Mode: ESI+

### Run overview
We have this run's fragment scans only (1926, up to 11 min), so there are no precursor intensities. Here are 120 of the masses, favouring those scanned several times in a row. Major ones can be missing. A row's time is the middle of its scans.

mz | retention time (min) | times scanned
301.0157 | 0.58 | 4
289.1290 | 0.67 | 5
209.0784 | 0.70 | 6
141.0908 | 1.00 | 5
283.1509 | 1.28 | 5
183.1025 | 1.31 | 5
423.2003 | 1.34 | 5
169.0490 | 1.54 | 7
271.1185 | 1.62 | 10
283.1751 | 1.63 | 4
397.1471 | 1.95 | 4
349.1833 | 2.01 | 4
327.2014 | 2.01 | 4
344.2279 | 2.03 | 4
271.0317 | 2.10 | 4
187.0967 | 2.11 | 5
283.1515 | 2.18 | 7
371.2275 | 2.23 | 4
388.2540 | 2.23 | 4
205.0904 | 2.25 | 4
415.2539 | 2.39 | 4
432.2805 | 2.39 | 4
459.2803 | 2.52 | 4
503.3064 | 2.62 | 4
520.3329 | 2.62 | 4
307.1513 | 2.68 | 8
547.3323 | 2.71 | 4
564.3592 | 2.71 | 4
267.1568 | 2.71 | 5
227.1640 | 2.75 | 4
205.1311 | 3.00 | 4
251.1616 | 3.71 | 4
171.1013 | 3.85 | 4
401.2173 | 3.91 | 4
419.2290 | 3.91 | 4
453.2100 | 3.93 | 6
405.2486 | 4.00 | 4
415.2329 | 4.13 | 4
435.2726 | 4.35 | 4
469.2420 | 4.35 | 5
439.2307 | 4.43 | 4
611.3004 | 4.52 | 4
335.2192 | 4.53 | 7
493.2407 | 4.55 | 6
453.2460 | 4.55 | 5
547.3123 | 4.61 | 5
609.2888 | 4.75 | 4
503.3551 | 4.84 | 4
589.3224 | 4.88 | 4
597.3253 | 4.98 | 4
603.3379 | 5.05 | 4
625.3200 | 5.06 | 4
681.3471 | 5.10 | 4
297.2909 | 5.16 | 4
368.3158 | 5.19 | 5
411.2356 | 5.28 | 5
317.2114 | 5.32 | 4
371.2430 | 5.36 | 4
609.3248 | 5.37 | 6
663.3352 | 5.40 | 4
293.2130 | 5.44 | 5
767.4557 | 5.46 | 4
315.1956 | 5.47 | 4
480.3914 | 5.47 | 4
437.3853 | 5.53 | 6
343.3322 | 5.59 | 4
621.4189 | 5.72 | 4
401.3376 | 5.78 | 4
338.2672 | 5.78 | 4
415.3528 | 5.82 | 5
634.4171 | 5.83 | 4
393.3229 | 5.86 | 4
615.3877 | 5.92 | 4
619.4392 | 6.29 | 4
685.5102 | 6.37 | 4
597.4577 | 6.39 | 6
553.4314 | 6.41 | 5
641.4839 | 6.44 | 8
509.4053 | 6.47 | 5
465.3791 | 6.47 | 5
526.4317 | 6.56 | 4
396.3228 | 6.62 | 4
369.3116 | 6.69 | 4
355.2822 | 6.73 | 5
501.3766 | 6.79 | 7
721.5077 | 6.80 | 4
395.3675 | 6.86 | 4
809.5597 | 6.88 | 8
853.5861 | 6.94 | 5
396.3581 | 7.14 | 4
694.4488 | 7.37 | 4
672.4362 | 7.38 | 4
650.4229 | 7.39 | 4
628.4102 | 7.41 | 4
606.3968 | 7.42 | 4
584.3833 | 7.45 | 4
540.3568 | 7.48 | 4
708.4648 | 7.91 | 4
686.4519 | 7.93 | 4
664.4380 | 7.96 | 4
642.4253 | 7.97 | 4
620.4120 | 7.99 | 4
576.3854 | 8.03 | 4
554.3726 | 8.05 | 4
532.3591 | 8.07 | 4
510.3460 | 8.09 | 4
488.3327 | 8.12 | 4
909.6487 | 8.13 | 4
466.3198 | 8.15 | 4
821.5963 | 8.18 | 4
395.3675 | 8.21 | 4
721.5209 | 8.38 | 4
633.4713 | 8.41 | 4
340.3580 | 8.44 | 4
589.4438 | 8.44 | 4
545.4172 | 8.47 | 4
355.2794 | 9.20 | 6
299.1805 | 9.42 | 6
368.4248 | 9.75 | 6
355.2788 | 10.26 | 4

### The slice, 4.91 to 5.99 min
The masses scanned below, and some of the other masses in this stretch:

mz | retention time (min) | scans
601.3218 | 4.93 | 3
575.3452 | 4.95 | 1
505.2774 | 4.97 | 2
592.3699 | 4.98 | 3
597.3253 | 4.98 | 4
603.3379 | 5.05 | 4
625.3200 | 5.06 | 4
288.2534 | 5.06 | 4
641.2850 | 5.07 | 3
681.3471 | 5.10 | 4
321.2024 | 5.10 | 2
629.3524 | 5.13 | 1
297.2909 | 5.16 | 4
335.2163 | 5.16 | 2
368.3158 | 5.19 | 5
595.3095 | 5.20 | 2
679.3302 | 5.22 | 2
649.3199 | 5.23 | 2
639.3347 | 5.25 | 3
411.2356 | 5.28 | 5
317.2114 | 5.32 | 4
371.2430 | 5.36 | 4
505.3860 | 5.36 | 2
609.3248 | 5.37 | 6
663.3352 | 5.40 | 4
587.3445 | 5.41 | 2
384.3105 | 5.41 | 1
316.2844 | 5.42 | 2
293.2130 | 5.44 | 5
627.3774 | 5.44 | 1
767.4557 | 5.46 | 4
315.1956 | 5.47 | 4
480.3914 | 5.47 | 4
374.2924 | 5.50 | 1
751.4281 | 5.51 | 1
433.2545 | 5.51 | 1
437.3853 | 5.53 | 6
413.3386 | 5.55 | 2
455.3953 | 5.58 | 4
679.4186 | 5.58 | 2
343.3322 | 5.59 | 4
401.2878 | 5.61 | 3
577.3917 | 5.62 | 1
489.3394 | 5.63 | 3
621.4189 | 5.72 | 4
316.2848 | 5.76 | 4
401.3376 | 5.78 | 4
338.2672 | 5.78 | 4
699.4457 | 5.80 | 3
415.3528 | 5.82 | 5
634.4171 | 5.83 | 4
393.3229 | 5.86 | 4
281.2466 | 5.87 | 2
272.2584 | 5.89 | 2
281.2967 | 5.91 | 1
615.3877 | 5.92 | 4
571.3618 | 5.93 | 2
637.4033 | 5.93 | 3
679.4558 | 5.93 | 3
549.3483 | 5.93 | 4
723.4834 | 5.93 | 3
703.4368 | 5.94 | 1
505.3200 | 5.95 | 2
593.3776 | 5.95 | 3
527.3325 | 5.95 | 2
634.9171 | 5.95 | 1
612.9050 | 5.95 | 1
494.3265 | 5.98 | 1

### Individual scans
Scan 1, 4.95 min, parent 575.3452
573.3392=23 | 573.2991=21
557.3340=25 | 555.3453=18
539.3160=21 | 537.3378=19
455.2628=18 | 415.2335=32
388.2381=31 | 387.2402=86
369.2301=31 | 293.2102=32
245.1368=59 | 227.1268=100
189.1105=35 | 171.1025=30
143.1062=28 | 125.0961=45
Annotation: Best ion formula, uncertain: C29H51O11+. A better scan would help confirm this.

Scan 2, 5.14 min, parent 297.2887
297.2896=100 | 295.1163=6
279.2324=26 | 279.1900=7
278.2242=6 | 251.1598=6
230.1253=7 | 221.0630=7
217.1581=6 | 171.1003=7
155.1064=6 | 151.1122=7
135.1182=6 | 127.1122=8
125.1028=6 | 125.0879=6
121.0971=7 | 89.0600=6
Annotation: Fragments with one fitting formula: 89.0600 C4H9O2+. No formula scored well. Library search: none.

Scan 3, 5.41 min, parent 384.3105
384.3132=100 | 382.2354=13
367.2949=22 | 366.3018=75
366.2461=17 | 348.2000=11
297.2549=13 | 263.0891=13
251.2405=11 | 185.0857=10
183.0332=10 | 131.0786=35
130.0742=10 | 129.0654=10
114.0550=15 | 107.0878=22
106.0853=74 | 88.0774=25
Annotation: Fragments with one fitting formula: 129.0654 C5H9N2O2+, 114.0550 C5H8NO2+, 106.0853 C4H12NO2+. No formula scored well. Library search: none.

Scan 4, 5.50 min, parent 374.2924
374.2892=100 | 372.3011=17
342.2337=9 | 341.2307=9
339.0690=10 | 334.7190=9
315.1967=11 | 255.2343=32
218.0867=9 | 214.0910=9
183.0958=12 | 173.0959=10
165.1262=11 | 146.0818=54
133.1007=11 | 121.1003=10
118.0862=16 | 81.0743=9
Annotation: Fragments with one fitting formula: 133.1007 C10H13+, 121.1003 C9H13+, 118.0862 C5H12NO2+. No formula scored well. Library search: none.

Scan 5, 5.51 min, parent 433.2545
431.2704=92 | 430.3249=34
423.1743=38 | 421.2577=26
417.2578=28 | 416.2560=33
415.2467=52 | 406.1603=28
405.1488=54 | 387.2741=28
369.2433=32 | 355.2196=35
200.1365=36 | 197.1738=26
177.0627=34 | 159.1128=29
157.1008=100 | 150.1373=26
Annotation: Fragments with one fitting formula: 159.1128 C7H15N2O2+, 157.1008 C12H13+. No formula scored well. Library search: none.

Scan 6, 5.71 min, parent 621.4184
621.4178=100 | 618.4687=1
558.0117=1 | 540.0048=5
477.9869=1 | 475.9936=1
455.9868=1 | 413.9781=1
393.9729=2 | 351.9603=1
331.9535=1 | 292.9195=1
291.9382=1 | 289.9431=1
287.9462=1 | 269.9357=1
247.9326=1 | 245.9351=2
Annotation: No formula scored well. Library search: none.

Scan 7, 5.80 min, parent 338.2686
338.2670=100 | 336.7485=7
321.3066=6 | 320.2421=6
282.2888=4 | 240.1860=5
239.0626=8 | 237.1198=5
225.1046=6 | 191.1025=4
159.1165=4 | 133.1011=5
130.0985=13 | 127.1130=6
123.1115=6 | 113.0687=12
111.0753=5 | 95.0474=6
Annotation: Best ion formula, uncertain: C20H36NO3+.

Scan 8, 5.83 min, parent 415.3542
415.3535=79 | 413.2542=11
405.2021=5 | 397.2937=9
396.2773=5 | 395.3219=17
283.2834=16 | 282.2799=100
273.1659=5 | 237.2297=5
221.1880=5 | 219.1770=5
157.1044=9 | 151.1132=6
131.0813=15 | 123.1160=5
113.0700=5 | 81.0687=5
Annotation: Fragments with one fitting formula: 131.0813 C5H11N2O2+, 113.0700 C5H9N2O+. No formula scored well. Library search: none.

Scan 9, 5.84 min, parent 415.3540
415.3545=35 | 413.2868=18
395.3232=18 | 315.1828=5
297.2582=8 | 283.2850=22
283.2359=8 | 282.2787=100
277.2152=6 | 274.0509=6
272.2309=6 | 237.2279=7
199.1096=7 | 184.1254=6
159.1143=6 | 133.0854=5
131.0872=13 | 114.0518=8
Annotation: Fragments with one fitting formula: 133.0854 C6H13O3+. Formula candidates: C23H47N2O4+, score 0.14. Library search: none.

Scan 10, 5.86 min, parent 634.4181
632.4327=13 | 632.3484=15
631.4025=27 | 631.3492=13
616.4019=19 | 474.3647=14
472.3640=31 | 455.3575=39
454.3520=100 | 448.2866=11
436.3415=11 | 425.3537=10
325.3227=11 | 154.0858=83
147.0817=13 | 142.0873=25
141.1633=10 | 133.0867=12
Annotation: Losses from the precursor: C6H10O5 to 472.3640, C6H12O6 to 454.3520. Fragments with one fitting formula: 154.0858 C8H12NO2+, 141.1633 C10H21+. No formula scored well. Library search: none.

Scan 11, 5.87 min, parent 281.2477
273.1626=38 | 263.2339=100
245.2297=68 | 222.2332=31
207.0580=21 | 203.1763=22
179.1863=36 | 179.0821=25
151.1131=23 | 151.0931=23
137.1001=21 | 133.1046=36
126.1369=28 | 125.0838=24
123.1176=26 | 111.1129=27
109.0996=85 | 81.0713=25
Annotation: Composition C18H33O2+; not identified further.

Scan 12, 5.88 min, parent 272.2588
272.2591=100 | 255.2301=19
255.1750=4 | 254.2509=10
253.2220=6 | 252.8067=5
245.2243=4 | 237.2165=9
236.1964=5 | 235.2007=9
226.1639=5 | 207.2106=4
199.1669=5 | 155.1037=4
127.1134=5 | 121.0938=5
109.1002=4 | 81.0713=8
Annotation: Composition C16H34NO2+; not identified further.

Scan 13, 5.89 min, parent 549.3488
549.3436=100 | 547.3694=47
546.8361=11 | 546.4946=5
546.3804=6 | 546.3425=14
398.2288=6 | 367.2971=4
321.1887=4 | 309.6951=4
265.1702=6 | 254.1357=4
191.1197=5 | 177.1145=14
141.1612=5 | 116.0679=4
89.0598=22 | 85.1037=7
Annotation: Fragments with one fitting formula: 89.0598 C4H9O2+. No formula scored well. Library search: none.

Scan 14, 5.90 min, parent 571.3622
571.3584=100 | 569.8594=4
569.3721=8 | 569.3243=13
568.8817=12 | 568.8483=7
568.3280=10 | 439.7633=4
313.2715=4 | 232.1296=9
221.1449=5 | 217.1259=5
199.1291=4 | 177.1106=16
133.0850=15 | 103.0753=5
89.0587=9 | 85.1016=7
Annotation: Fragments with one fitting formula: 103.0753 C5H11O2+, 85.1016 C6H13+. No formula scored well. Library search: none.

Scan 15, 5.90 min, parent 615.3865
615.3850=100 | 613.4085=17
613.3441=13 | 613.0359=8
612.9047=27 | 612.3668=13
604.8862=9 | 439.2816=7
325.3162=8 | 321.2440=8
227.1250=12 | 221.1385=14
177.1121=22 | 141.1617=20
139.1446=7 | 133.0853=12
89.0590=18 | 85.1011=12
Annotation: Fragments with one fitting formula: 89.0590 C4H9O2+, 85.1011 C6H13+. No formula scored well. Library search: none.

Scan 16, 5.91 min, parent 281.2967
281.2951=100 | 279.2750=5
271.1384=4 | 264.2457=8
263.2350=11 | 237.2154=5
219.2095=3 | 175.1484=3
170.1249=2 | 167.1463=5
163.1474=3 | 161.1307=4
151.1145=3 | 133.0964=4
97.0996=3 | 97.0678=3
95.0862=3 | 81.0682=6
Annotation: No formula scored well. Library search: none.

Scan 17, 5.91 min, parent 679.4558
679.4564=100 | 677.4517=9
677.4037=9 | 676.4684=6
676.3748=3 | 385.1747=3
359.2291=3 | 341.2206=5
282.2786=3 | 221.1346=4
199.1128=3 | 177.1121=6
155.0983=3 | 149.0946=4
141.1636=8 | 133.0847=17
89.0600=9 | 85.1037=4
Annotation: Fragments with one fitting formula: 141.1636 C10H21+, 89.0600 C4H9O2+. No formula scored well. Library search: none.

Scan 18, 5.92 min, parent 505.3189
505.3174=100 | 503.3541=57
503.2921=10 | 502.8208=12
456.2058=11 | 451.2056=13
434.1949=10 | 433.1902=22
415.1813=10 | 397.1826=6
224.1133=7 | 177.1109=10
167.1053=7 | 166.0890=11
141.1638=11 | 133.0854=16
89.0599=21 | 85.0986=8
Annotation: Fragments with one fitting formula: 141.1638 C10H21+, 133.0854 C6H13O3+, 89.0599 C4H9O2+. No formula scored well. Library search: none.

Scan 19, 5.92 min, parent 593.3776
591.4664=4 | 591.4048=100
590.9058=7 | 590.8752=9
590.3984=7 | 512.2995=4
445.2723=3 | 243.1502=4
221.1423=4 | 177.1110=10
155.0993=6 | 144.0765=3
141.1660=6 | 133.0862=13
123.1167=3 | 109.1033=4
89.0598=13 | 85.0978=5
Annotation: Fragments with one fitting formula: 133.0862 C6H13O3+, 89.0598 C4H9O2+. No formula scored well. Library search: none.

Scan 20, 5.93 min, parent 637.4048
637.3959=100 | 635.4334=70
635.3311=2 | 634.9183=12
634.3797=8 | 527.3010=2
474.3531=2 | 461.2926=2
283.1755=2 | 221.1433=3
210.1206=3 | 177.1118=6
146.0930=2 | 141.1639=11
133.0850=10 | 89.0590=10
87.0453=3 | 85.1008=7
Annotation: Fragments with one fitting formula: 141.1639 C10H21+, 89.0590 C4H9O2+, 85.1008 C6H13+. No formula scored well. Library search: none.

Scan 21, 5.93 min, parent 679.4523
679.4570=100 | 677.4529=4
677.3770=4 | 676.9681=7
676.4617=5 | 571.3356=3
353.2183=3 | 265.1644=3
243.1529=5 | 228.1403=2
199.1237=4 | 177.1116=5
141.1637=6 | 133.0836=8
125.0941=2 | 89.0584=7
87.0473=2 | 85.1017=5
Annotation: Fragments with one fitting formula: 141.1637 C10H21+, 85.1017 C6H13+. No formula scored well. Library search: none.

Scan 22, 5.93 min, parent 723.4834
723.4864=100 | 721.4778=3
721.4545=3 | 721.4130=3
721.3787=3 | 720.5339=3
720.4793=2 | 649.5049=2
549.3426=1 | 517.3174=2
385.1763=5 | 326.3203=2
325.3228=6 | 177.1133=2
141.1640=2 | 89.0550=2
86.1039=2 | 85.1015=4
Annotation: Fragments with one fitting formula: 141.1640 C10H21+, 85.1015 C6H13+. No formula scored well. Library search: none.

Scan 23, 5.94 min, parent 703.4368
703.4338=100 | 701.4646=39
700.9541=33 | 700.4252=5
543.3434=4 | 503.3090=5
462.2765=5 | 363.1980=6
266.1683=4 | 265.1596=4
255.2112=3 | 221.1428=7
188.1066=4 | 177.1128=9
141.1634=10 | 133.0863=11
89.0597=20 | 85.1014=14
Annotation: Fragments with one fitting formula: 141.1634 C10H21+, 133.0863 C6H13O3+, 89.0597 C4H9O2+, 85.1014 C6H13+. No formula scored well. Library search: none.

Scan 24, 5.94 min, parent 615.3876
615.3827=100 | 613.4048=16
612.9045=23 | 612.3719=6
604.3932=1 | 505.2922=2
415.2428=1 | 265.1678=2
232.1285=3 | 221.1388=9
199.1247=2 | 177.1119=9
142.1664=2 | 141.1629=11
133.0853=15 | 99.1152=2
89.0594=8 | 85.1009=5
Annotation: Fragments with one fitting formula: 141.1629 C10H21+, 89.0594 C4H9O2+, 85.1009 C6H13+. No formula scored well. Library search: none.

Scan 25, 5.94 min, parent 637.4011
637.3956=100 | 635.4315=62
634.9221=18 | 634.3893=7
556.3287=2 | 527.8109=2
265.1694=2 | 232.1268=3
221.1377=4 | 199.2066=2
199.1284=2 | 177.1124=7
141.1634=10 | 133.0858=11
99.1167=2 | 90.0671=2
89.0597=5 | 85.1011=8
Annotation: Fragments with one fitting formula: 141.1634 C10H21+, 133.0858 C6H13O3+, 89.0597 C4H9O2+, 85.1011 C6H13+. No formula scored well. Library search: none.

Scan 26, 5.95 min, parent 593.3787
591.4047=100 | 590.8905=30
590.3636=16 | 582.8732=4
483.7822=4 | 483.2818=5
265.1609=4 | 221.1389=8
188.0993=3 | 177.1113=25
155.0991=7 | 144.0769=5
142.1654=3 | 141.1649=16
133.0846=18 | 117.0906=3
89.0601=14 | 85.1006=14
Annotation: Fragments with one fitting formula: 89.0601 C4H9O2+, 85.1006 C6H13+. No formula scored well. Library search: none.

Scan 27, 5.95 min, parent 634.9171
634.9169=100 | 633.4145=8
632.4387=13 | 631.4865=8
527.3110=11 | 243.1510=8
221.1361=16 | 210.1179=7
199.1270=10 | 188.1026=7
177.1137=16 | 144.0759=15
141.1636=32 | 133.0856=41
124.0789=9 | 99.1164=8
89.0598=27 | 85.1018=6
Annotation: Fragments with one fitting formula: 144.0759 C5H10N3O2+, 141.1636 C10H21+, 133.0856 C6H13O3+, 99.1164 C7H15+, 89.0598 C4H9O2+. No formula scored well. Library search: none.

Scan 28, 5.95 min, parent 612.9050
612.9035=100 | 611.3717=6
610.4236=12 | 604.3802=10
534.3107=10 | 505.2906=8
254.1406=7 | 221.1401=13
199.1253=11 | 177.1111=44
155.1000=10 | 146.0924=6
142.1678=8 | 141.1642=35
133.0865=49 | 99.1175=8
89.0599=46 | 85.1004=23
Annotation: Fragments with one fitting formula: 89.0599 C4H9O2+, 85.1004 C6H13+. No formula scored well. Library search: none.

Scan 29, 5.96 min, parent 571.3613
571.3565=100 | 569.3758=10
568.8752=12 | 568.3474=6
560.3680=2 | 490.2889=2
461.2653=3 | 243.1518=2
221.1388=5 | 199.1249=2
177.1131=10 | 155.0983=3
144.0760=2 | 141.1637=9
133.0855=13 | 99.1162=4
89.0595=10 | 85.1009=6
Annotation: Fragments with one fitting formula: 144.0760 C5H10N3O2+, 141.1637 C10H21+, 133.0855 C6H13O3+, 99.1162 C7H15+, 89.0595 C4H9O2+, 85.1009 C6H13+. No formula scored well. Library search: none.

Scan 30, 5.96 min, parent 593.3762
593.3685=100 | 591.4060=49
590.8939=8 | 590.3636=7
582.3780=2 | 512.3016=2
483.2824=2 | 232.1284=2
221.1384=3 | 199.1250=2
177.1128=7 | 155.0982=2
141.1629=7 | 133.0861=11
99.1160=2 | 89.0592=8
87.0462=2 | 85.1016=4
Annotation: Fragments with one fitting formula: 141.1629 C10H21+, 133.0861 C6H13O3+, 89.0592 C4H9O2+, 85.1016 C6H13+. No formula scored well. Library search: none.

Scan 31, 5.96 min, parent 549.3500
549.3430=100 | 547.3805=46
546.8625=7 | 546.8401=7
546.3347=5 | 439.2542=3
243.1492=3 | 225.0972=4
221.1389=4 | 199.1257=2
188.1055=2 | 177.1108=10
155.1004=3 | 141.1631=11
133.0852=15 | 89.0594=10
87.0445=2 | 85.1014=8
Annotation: Fragments with one fitting formula: 141.1631 C10H21+, 89.0594 C4H9O2+, 85.1014 C6H13+. No formula scored well. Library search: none.

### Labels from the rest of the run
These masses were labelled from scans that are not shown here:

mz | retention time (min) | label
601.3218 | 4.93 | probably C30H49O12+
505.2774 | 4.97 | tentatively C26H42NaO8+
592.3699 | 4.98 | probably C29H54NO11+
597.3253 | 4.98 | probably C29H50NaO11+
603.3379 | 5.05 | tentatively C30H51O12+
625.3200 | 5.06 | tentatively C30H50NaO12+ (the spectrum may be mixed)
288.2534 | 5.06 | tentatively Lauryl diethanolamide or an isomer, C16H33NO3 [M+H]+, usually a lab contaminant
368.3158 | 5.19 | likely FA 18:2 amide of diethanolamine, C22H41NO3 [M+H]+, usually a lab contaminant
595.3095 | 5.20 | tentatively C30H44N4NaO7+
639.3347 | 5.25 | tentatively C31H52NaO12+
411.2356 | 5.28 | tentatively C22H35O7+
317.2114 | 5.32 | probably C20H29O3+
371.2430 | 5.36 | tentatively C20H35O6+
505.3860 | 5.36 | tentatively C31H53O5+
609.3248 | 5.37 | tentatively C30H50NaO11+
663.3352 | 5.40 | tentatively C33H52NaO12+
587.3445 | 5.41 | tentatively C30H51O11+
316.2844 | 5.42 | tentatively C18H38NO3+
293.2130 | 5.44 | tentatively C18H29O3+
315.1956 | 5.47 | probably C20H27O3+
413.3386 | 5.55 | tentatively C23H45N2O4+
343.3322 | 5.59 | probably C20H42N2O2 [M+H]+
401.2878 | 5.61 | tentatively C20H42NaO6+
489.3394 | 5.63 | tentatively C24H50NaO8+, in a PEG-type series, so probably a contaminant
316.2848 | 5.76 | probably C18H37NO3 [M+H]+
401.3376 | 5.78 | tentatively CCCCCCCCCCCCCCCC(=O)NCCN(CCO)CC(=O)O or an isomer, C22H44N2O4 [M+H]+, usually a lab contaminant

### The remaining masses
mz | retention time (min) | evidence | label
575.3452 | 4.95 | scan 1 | tentatively C29H51O11+
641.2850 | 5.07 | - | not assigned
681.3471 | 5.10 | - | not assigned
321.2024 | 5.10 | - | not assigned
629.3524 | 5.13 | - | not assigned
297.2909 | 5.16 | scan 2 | not assigned
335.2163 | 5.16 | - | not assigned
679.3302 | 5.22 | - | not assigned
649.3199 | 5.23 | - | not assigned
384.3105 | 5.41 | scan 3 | not assigned
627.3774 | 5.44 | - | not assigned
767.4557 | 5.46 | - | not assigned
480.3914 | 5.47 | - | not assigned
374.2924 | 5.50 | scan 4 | not assigned
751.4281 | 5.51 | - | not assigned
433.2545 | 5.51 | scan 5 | not assigned
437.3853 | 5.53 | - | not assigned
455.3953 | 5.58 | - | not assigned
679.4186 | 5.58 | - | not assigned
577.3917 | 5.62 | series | likely a PEG-type polymer or detergent, one of a series with steps of C2H4O
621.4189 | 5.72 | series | likely a PEG-type polymer or detergent, one of a series with steps of C2H4O
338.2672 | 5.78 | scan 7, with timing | tentatively C20H36NO3+, though it may just be [M+Na]+ of the molecule that gives 316.2848 (C18H37NO3)
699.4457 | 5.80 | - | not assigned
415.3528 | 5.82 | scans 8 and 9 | not assigned
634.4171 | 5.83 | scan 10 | not assigned
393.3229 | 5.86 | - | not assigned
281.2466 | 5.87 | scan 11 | probably C18H33O2+
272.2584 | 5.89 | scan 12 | probably C16H34NO2+
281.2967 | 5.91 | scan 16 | not assigned
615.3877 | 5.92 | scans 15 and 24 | not assigned
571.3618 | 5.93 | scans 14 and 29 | not assigned
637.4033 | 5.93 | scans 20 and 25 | not assigned
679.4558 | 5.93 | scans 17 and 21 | not assigned
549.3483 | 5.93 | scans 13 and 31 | not assigned
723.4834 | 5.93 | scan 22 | not assigned
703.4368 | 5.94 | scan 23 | not assigned
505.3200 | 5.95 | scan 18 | not assigned
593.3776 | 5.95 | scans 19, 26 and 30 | not assigned
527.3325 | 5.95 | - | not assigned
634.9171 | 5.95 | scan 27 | not assigned
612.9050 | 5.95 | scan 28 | not assigned
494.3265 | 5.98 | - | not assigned